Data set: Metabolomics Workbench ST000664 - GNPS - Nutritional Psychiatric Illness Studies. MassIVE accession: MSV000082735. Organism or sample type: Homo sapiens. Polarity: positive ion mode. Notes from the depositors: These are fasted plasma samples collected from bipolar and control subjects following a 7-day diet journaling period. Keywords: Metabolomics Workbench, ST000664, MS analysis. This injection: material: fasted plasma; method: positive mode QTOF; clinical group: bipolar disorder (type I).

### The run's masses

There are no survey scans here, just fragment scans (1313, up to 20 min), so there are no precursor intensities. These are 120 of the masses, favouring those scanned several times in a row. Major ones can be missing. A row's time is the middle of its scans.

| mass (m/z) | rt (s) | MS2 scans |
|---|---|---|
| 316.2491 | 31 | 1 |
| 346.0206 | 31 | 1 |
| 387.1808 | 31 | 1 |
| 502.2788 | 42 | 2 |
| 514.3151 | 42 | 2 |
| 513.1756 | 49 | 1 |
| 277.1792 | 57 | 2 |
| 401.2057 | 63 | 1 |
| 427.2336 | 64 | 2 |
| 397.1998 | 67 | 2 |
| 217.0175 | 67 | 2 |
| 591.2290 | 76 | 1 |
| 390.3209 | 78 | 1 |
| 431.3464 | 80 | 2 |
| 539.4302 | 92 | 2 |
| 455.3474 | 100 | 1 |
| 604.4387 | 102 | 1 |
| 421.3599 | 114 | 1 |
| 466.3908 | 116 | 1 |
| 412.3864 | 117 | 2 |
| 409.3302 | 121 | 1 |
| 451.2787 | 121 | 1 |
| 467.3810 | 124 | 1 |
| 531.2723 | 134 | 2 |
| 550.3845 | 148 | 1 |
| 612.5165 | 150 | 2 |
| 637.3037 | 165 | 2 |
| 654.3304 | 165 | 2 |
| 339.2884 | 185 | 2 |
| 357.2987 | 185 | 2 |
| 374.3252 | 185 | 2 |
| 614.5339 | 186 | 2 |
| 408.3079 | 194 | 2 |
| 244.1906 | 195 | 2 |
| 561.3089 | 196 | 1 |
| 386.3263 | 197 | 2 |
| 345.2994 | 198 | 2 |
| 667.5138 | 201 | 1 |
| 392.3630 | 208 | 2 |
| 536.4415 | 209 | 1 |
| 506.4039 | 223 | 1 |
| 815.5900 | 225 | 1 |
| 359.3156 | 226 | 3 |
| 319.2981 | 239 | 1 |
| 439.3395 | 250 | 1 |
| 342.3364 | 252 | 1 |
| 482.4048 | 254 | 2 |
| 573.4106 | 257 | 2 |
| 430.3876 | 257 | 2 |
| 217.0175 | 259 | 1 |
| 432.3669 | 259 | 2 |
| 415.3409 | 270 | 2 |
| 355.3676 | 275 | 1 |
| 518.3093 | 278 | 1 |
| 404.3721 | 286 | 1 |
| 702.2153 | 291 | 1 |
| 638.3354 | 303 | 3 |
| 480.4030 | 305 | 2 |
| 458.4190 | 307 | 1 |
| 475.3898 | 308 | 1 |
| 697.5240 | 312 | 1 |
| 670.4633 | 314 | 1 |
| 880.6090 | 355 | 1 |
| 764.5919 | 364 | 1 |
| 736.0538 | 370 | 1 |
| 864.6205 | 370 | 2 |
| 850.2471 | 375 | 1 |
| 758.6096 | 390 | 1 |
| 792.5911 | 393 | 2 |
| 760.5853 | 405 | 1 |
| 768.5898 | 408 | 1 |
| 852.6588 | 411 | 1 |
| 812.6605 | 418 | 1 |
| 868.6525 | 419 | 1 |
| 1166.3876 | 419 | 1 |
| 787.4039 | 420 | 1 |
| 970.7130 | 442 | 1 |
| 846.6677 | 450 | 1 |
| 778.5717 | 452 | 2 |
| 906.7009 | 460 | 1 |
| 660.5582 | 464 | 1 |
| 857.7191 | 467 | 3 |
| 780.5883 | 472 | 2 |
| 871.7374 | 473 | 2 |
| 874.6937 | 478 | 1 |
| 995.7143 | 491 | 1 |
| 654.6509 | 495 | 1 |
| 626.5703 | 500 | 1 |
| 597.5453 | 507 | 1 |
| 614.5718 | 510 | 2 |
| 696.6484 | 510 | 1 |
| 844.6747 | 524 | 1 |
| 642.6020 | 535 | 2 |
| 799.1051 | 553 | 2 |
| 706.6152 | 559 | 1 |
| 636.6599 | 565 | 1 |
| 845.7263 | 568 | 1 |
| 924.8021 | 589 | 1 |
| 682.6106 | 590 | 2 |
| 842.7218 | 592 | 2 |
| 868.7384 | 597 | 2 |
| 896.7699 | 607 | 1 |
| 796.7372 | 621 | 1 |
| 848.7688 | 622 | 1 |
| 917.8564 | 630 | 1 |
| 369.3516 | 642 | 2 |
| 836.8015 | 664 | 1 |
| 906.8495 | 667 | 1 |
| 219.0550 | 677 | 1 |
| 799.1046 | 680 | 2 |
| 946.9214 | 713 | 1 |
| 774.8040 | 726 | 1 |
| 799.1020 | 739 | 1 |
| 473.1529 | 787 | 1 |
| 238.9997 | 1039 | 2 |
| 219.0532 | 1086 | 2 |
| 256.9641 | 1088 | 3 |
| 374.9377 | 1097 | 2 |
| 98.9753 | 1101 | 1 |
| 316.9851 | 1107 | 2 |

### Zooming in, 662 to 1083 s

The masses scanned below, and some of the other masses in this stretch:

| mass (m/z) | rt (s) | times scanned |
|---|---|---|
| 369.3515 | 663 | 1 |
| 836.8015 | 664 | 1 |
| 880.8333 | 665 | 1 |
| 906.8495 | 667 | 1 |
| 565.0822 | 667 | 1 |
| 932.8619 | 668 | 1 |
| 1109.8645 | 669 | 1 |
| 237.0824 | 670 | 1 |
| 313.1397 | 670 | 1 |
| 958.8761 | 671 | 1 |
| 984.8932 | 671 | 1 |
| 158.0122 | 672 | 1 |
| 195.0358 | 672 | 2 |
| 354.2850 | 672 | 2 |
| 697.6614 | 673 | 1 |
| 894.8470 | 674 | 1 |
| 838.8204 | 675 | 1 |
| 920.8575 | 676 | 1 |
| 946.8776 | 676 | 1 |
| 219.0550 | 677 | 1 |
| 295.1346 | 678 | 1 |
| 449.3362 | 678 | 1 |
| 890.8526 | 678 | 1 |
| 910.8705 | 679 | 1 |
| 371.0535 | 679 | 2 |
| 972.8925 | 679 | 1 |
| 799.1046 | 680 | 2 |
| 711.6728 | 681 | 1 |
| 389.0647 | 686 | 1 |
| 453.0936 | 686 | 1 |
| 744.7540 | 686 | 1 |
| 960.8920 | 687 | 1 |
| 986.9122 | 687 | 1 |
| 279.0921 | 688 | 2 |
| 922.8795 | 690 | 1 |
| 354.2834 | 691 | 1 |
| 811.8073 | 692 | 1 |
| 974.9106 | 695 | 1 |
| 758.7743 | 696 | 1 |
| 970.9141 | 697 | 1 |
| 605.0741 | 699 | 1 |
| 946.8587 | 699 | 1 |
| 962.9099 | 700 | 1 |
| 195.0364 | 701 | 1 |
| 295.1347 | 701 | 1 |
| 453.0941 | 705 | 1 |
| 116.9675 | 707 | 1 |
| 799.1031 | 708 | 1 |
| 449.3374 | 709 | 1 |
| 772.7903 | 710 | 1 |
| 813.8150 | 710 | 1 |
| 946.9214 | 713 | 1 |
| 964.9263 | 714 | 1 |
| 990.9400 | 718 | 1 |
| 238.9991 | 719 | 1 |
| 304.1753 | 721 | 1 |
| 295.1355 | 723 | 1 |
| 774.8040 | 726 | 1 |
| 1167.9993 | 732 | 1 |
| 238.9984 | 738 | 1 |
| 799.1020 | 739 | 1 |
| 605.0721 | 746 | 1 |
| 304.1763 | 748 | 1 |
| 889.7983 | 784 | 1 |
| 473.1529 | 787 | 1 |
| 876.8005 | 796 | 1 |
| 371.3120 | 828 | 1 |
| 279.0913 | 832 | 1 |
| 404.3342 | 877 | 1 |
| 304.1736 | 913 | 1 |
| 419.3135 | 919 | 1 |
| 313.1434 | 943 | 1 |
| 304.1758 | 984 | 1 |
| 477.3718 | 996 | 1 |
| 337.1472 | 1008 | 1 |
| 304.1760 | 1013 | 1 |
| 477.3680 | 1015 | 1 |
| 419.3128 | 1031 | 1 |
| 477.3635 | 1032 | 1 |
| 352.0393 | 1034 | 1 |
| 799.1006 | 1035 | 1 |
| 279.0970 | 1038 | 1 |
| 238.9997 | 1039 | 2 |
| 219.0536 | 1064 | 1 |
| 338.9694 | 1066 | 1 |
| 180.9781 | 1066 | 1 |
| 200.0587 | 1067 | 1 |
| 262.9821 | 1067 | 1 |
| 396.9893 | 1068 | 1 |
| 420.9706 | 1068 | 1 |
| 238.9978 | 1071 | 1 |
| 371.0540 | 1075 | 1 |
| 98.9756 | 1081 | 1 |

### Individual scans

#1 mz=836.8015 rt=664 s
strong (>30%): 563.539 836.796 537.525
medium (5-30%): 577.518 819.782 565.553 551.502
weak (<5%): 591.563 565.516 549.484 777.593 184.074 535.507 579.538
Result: C53H102O5, seen as [M+NH4]+: TG O-50:1. Belongs to ether triacylglycerol.
Peak assignments:
535.507 C35H67O3+
537.525 C35H69O3+
551.502 C35H67O4+
563.539 C37H71O3+
565.516 C36H69O4+
565.553 C37H73O3+
819.782 C53H103O5+

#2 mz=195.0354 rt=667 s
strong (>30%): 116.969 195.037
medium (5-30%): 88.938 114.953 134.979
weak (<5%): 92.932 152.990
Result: Likely inorganic or metal-containing ion. Confidence 0.80.

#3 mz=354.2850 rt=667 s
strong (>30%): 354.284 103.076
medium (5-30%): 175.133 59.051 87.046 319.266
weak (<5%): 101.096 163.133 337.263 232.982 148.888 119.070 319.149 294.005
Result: Tentatively CCCCOCCOCCOCOCCOCCOCCCC or a related isomer (C17H36O6, [M+NH4]+). Confidence 0.50. Likely class: Organooxygen compounds.
Candidates for C17H36O6 [M+NH4]+, with the chance of each:
CCCCOCCOCCOCOCCOCCOCCCC (0.39)
none of these (0.61)
Peak assignments:
101.096 C6H13O+
103.076 C5H11O2+
119.070 C5H11O3+
163.133 C8H19O3+
175.133 C9H19O3+
354.284 precursor

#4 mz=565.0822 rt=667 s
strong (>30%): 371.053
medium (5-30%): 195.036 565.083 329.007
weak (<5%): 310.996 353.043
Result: Tentative formulas, best first: C27H22N2O8PS+ 0.12.

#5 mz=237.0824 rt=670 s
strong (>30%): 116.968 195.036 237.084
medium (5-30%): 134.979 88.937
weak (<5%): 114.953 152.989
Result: Likely inorganic or metal-containing ion. Confidence 0.93.

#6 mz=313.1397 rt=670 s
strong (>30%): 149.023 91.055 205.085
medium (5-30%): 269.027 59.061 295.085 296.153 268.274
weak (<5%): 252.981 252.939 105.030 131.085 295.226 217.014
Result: Low-mass fragments fit 91.055 C7H7+, 59.061 C2H7N2+. Commonly read as 91.055 (benzyl or tropylium), though other structures fit. Tentative formulas, best first: C14H21N2O6+ 0.28.

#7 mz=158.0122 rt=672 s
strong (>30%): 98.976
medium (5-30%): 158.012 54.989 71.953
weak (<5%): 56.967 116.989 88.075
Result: Likely inorganic or metal-containing ion. Confidence 0.80.

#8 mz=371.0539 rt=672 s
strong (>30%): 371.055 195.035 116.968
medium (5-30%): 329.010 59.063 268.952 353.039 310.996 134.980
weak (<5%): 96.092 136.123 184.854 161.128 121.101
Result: Likely metal adduct ion. Confidence 0.78.

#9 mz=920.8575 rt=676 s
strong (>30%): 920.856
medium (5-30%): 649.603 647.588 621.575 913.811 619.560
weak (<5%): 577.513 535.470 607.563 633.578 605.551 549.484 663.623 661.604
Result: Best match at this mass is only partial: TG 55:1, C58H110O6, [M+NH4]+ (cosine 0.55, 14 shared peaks).

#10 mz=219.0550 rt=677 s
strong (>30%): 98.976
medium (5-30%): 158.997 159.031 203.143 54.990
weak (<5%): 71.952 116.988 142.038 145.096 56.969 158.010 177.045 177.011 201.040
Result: Likely metal adduct ion. Confidence 0.60.

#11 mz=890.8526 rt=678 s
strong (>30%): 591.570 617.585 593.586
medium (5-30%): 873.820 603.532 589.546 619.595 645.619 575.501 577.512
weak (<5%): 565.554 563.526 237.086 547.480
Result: Ion formula C57H112NO5+; adduct and structure open. Confidence 0.99. Likely class: Glycerolipids.
Peak assignments:
565.554 C37H73O3+
591.570 C39H75O3+
593.586 C39H77O3+
617.585 C41H77O3+
645.619 C43H81O3+

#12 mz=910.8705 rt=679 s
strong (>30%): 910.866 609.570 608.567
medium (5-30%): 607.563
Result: Best ion formula, uncertain: C57H114NO6+. The selected precursor is its M+2 isotope peak. Confidence 0.84.

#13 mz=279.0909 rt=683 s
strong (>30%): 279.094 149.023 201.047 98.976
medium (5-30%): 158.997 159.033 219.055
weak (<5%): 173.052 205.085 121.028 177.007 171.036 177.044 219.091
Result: Ion formula C18H16OP+; adduct and structure open.

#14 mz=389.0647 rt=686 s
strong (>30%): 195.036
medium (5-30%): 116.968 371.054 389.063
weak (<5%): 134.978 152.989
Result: The ion at 195.036 would be the monomer if this is a proton-bound dimer. Neutral losses: H2O to 371.054.

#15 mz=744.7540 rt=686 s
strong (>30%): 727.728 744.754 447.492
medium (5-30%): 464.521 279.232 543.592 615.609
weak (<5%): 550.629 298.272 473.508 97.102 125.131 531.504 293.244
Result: Likely formula C50H94O2 ([M+NH4]+, ion C50H98NO2+). Confidence 0.80.
Candidates for C50H94O2 [M+NH4]+, with the chance of each:
dotriacontyl (9Z,12Z,15Z)-octadeca-9,12,15-trienoate, CCC=CCC=CCC=CCCCCCCCC(=O)OCCCCCCCCCCCCCCCCCCCCCCCCCCCCCCCC (0.28)
CCC=CCC=CCC=CCCCCCCCC(=O)OCCCCCCCCCCCCCCCCCCCCCCCCCCCCC(C)CC (0.08)
CCC=CCC=CCC=CCCCCCCCC(=O)OCCCCCCCCCCCCCCCCCCCCCCCCCCCCCC(C)C (0.07)
none of these (0.57)
Peak assignments:
279.232 C18H31O2+
298.272 C18H36NO2+
447.492 C32H63+
464.521 C32H66N+
550.629 C38H80N+
615.609 C42H79O2+
727.728 C50H95O2+
744.754 precursor

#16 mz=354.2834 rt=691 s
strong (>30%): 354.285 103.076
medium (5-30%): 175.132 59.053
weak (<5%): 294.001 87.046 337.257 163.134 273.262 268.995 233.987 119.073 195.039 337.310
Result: Likely formula C17H36O6 ([M+NH4]+, ion C17H40NO6+). Confidence 0.82. Likely class: Organooxygen compounds.
Candidates for C17H36O6 [M+NH4]+, with the chance of each:
CCCCOCCOCCOCOCCOCCOCCCC (0.38)
none of these (0.62)
Peak assignments:
103.076 C5H11O2+
163.134 C8H19O3+
175.132 C9H19O3+
337.257 C17H37O6+
354.285 precursor

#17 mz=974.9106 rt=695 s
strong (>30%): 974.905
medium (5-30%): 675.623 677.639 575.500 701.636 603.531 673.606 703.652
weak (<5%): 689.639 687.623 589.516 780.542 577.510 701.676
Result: Ion formula C62H120NO6+; adduct and structure open. Confidence 1.00. Likely class: Glycerolipids.
Peak assignments:
575.500 C37H67O4+
589.516 C38H69O4+
603.531 C39H71O4+
701.676 C47H89O3+
974.905 precursor

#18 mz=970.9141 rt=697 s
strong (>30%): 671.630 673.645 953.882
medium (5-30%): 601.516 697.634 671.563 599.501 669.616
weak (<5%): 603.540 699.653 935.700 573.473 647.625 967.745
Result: Best ion formula, uncertain: C63H120NO5+.
Peak assignments:
601.516 C39H69O4+
669.616 C45H81O3+
671.630 C45H83O3+
673.645 C45H85O3+

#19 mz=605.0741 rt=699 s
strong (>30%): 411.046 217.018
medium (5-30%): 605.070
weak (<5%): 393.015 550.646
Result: Tentative formulas, best first: C24H22NaO17+ 0.28; C19H26O20P+ 0.15.

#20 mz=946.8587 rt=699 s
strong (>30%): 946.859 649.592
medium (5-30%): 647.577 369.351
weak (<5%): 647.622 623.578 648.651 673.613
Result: Best ion formula, uncertain: C63H112NO4+. Confidence 0.64.
Candidates for C63H108O4 [M+NH4]+, with the chance of each:
CCCCCC=CCC=CCCCCCCCC(=O)OC(CC=CCCCCCCCC(=O)OC1CCC2(C)C(=CCC3C2CCC2(C)C(C(C)CCCC(C)C)CCC32)C1)CCCCCC (in silico) (0.20)
none of these (0.80)
Peak assignments:
369.351 C27H45+
647.577 C45H75O2+
649.592 C45H77O2+
946.859 precursor

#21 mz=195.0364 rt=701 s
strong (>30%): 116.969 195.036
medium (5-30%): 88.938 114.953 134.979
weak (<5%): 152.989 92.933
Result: Likely inorganic or metal-containing ion. Confidence 0.80.

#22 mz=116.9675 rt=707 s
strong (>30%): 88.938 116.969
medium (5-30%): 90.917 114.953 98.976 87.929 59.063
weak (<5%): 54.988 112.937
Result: Likely inorganic or metal-containing ion. Confidence 0.80.

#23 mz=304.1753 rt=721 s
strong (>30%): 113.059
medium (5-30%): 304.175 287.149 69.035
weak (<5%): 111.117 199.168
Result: Likely C=C(C)C(=O)OCCOCCOCCOC(=O)C(=C)C (C14H22O6, [M+NH4]+). Confidence 0.79. Likely class: Carboxylic acids and derivatives.
Candidates for C14H22O6 [M+NH4]+, with the chance of each:
C=C(C)C(=O)OCCOCCOCCOC(=O)C(=C)C (0.79)
none of these (0.21)
Peak assignments:
111.117 C8H15+
113.059 C6H9O2+ (*CCOC(=O)C(=C)C)
287.149 C14H23O6+
304.175 precursor

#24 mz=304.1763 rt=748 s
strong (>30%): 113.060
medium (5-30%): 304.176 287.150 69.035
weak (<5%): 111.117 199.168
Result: Likely C=C(C)C(=O)OCCOCCOCCOC(=O)C(=C)C (C14H22O6, [M+NH4]+). Confidence 0.79. Likely class: Carboxylic acids and derivatives.
Candidates for C14H22O6 [M+NH4]+, with the chance of each:
C=C(C)C(=O)OCCOCCOCCOC(=O)C(=C)C (0.79)
none of these (0.21)
Peak assignments:
111.117 C8H15+
113.060 C6H9O2+ (*CCOC(=O)C(=C)C)
287.150 C14H23O6+
304.176 precursor

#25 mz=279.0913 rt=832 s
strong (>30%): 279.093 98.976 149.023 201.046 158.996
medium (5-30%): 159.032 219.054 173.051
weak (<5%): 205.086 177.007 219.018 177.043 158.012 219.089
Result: Likely metal adduct ion. Confidence 0.56.

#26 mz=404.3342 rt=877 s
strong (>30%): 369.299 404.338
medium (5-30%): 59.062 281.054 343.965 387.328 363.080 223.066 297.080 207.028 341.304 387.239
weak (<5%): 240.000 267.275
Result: Neutral losses: H2O + NH3 to 369.299. Tentative formulas, best first: C22H46NO5+ 0.10.

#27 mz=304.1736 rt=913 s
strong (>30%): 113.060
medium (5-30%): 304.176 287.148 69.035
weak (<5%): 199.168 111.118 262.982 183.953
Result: Likely C=C(C)C(=O)OCCOCCOCCOC(=O)C(=C)C (C14H22O6, [M+NH4]+). Confidence 0.79. Likely class: Carboxylic acids and derivatives.
Candidates for C14H22O6 [M+NH4]+, with the chance of each:
C=C(C)C(=O)OCCOCCOCCOC(=O)C(=C)C (0.79)
none of these (0.21)
Peak assignments:
113.060 C6H9O2+ (*CCOC(=O)C(=C)C)
199.168 C12H23O2+
287.148 C14H23O6+
304.176 precursor

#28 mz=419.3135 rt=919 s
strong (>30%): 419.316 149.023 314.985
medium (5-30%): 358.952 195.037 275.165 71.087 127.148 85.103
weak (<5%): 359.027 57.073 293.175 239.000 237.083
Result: Tentatively Diisononyl phthalate, CC(C)CCCCCCOC(=O)c1ccccc1C(=O)OCCCCCCC(C)C or a related isomer (C26H42O4, [M+H]+). Confidence 0.53. Likely class: Benzene and substituted derivatives.
Peak assignments:
71.087 C5H11+
127.148 C9H19+
149.023 C8H5O3+
275.165 C17H23O3+
293.175 C17H25O4+
419.316 precursor

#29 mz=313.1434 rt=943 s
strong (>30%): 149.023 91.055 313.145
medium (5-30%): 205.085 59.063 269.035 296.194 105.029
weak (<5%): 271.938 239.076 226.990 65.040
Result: Likely Benzyl butyl phthalate, CCCCOC(=O)c1ccccc1C(=O)OCc1ccccc1 or a close isomer (C19H20O4, [M+H]+). Confidence 0.80. Likely class: Benzene and substituted derivatives.
Candidates for C19H20O4 [M+H]+, with the chance of each:
Benzyl butyl phthalate, CCCCOC(=O)c1ccccc1C(=O)OCc1ccccc1 (0.44)
none of these (0.56)
Peak assignments:
91.055 C7H7+
149.023 C8H5O3+
205.085 C12H13O3+
313.145 precursor

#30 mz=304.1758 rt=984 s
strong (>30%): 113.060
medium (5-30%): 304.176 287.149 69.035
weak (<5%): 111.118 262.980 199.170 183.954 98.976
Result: Likely C=C(C)C(=O)OCCOCCOCCOC(=O)C(=C)C (C14H22O6, [M+NH4]+). Confidence 0.79. Likely class: Carboxylic acids and derivatives.
Candidates for C14H22O6 [M+NH4]+, with the chance of each:
C=C(C)C(=O)OCCOCCOCCOC(=O)C(=C)C (0.79)
none of these (0.21)
Peak assignments:
113.060 C6H9O2+ (*CCOC(=O)C(=C)C)
287.149 C14H23O6+
304.176 precursor

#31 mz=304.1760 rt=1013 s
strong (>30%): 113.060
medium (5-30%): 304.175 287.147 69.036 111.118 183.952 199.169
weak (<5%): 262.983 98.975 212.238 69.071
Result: Likely C=C(C)C(=O)OCCOCCOCCOC(=O)C(=C)C (C14H22O6, [M+NH4]+). Confidence 0.79. Likely class: Carboxylic acids and derivatives.
Candidates for C14H22O6 [M+NH4]+, with the chance of each:
C=C(C)C(=O)OCCOCCOCCOC(=O)C(=C)C (0.79)
none of these (0.21)
Peak assignments:
111.118 C8H15+
113.060 C6H9O2+ (*CCOC(=O)C(=C)C)
199.169 C12H23O2+
287.147 C14H23O6+
304.175 precursor

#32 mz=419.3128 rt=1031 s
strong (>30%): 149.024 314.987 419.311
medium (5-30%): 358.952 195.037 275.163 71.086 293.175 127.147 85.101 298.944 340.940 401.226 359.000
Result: Low-mass fragments fit 127.147 C9H19+, 85.101 C6H13+, 71.086 C5H11+.

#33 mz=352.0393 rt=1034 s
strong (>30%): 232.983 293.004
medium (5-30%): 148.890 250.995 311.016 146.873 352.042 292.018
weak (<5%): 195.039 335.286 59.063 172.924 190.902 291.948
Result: Not annotated.

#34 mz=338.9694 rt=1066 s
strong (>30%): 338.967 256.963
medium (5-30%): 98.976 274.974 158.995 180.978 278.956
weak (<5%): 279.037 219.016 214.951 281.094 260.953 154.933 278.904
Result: Likely inorganic or metal-containing ion. Confidence 0.80.

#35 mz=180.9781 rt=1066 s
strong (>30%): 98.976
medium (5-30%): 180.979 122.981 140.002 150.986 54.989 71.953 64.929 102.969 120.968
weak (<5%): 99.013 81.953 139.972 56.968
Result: Likely inorganic or metal-containing ion. Confidence 0.80.

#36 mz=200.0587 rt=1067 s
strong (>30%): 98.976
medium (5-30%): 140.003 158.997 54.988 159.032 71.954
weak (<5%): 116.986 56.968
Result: Probably not a sample metabolite as such: calcium adduct ion, CaC7H14NO3+. Confidence 0.58.

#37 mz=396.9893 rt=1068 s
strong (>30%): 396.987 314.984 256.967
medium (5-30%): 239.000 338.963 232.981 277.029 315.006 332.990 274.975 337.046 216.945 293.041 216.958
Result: Likely inorganic or metal-containing ion. This scan alone may not settle the call. Confidence 0.78.

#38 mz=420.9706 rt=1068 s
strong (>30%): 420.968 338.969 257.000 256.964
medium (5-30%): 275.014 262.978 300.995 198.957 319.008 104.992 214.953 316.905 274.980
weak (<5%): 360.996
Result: Likely inorganic or metal-containing ion. Confidence 0.80.

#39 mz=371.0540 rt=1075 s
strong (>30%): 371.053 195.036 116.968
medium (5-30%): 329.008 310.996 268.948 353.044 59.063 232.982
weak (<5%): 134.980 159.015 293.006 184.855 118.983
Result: Likely metal adduct ion. Confidence 0.78.

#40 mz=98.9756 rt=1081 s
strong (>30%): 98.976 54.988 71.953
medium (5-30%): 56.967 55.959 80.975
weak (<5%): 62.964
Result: Likely inorganic or metal-containing ion. Confidence 0.80.

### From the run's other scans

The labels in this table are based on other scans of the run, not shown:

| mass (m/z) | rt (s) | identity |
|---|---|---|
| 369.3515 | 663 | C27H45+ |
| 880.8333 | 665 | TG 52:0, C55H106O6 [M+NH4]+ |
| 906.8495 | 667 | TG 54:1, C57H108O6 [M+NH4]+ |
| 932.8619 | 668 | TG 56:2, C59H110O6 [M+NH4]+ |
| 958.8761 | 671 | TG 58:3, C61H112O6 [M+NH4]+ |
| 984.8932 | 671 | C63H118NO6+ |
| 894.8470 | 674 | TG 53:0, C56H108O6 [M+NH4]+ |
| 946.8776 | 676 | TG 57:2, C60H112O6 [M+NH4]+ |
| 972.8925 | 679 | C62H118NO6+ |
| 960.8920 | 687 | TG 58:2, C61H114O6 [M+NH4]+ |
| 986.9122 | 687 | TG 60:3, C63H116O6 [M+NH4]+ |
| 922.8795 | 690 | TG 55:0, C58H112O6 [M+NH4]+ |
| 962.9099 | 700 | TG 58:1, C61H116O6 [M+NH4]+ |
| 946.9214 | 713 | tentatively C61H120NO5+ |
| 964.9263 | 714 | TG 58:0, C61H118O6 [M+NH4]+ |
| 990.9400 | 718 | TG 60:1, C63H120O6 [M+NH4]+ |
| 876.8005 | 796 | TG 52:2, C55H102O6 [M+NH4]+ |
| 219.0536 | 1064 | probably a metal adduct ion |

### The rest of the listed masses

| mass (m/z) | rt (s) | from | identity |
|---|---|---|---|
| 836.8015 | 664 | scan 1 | putatively TG O-50:1, C53H102O5 [M+NH4]+ |
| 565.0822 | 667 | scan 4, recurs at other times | no label (perhaps background, or a peak's tail) |
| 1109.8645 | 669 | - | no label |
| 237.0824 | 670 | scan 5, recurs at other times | probably an inorganic or metal-containing ion (perhaps background, or a peak's tail) |
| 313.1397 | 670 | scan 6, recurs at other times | no label (perhaps background, or a peak's tail) |
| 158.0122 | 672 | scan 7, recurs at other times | probably an inorganic or metal-containing ion (perhaps background, or a peak's tail) |
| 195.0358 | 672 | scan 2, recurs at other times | probably an inorganic or metal-containing ion (perhaps background, or a peak's tail) |
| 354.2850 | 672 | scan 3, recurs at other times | tentatively CCCCOCCOCCOCOCCOCCOCCCC or an isomer, C17H36O6 [M+NH4]+, usually a lab contaminant (perhaps background, or a peak's tail) |
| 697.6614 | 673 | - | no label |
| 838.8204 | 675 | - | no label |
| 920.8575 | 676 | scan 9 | no label |
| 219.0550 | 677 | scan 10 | probably a metal adduct ion |
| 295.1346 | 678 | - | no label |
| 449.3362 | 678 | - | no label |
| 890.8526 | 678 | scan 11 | C57H112NO5+ |
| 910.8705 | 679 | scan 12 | perhaps an isotope peak of C57H114NO6+ |
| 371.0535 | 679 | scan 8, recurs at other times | probably a metal adduct ion (perhaps background, or a peak's tail) |
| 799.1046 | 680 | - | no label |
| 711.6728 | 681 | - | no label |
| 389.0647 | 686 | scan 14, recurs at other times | no label (perhaps background, or a peak's tail) |
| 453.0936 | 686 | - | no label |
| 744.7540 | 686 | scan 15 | probably C50H94O2 [M+NH4]+ |
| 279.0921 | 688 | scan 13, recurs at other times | probably C18H16OP+ (perhaps background, or a peak's tail) |
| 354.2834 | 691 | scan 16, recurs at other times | probably C17H36O6 [M+NH4]+ (perhaps background, or a peak's tail) |
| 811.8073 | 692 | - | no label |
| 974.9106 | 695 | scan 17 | C62H120NO6+ |
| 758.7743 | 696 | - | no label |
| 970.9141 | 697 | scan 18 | tentatively C63H120NO5+ |
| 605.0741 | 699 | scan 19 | no label |
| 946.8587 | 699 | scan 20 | tentatively C63H112NO4+ |
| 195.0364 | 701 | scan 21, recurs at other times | probably an inorganic or metal-containing ion (perhaps background, or a peak's tail) |
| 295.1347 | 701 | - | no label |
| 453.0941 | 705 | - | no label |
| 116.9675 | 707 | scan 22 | probably an inorganic or metal-containing ion |
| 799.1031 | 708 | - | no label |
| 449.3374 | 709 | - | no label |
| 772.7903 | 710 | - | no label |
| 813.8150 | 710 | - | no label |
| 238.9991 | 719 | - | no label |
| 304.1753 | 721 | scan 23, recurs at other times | likely C=C(C)C(=O)OCCOCCOCCOC(=O)C(=C)C, C14H22O6 [M+NH4]+, usually a lab contaminant (perhaps background, or a peak's tail) |
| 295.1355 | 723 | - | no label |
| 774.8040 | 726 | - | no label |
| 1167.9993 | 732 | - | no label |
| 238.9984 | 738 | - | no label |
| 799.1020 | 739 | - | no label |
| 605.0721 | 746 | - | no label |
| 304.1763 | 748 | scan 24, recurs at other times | likely C=C(C)C(=O)OCCOCCOCCOC(=O)C(=C)C, C14H22O6 [M+NH4]+, usually a lab contaminant (perhaps background, or a peak's tail) |
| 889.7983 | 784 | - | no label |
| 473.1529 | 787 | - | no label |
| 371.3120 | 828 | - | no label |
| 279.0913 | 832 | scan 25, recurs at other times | probably a metal adduct ion (perhaps background, or a peak's tail) |
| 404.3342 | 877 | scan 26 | no label |
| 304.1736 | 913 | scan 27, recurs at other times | likely C=C(C)C(=O)OCCOCCOCCOC(=O)C(=C)C, C14H22O6 [M+NH4]+, usually a lab contaminant (perhaps background, or a peak's tail) |
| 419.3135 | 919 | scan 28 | tentatively Diisononyl phthalate or an isomer, C26H42O4 [M+H]+, usually a lab contaminant |
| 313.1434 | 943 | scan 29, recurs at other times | likely Benzyl butyl phthalate or an isomer, C19H20O4 [M+H]+, usually a lab contaminant (perhaps background, or a peak's tail) |
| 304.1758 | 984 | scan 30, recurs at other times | likely C=C(C)C(=O)OCCOCCOCCOC(=O)C(=C)C, C14H22O6 [M+NH4]+, usually a lab contaminant (perhaps background, or a peak's tail) |
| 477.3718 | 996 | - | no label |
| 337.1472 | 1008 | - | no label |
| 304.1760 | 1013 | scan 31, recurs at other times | likely C=C(C)C(=O)OCCOCCOCCOC(=O)C(=C)C, C14H22O6 [M+NH4]+, usually a lab contaminant (perhaps background, or a peak's tail) |
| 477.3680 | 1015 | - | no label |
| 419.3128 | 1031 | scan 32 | no label |
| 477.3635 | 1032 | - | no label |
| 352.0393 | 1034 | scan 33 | no label |
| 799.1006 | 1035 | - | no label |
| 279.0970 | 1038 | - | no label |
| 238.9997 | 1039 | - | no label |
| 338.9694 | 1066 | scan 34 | probably an inorganic or metal-containing ion |
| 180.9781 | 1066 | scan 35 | probably an inorganic or metal-containing ion |
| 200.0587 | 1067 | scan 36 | probably a calcium adduct ion |
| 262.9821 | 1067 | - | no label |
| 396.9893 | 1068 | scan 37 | probably an inorganic or metal-containing ion |
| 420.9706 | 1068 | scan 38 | probably an inorganic or metal-containing ion |
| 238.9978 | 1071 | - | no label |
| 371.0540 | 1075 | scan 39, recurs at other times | probably a metal adduct ion (perhaps background, or a peak's tail) |
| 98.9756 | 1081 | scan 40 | probably an inorganic or metal-containing ion |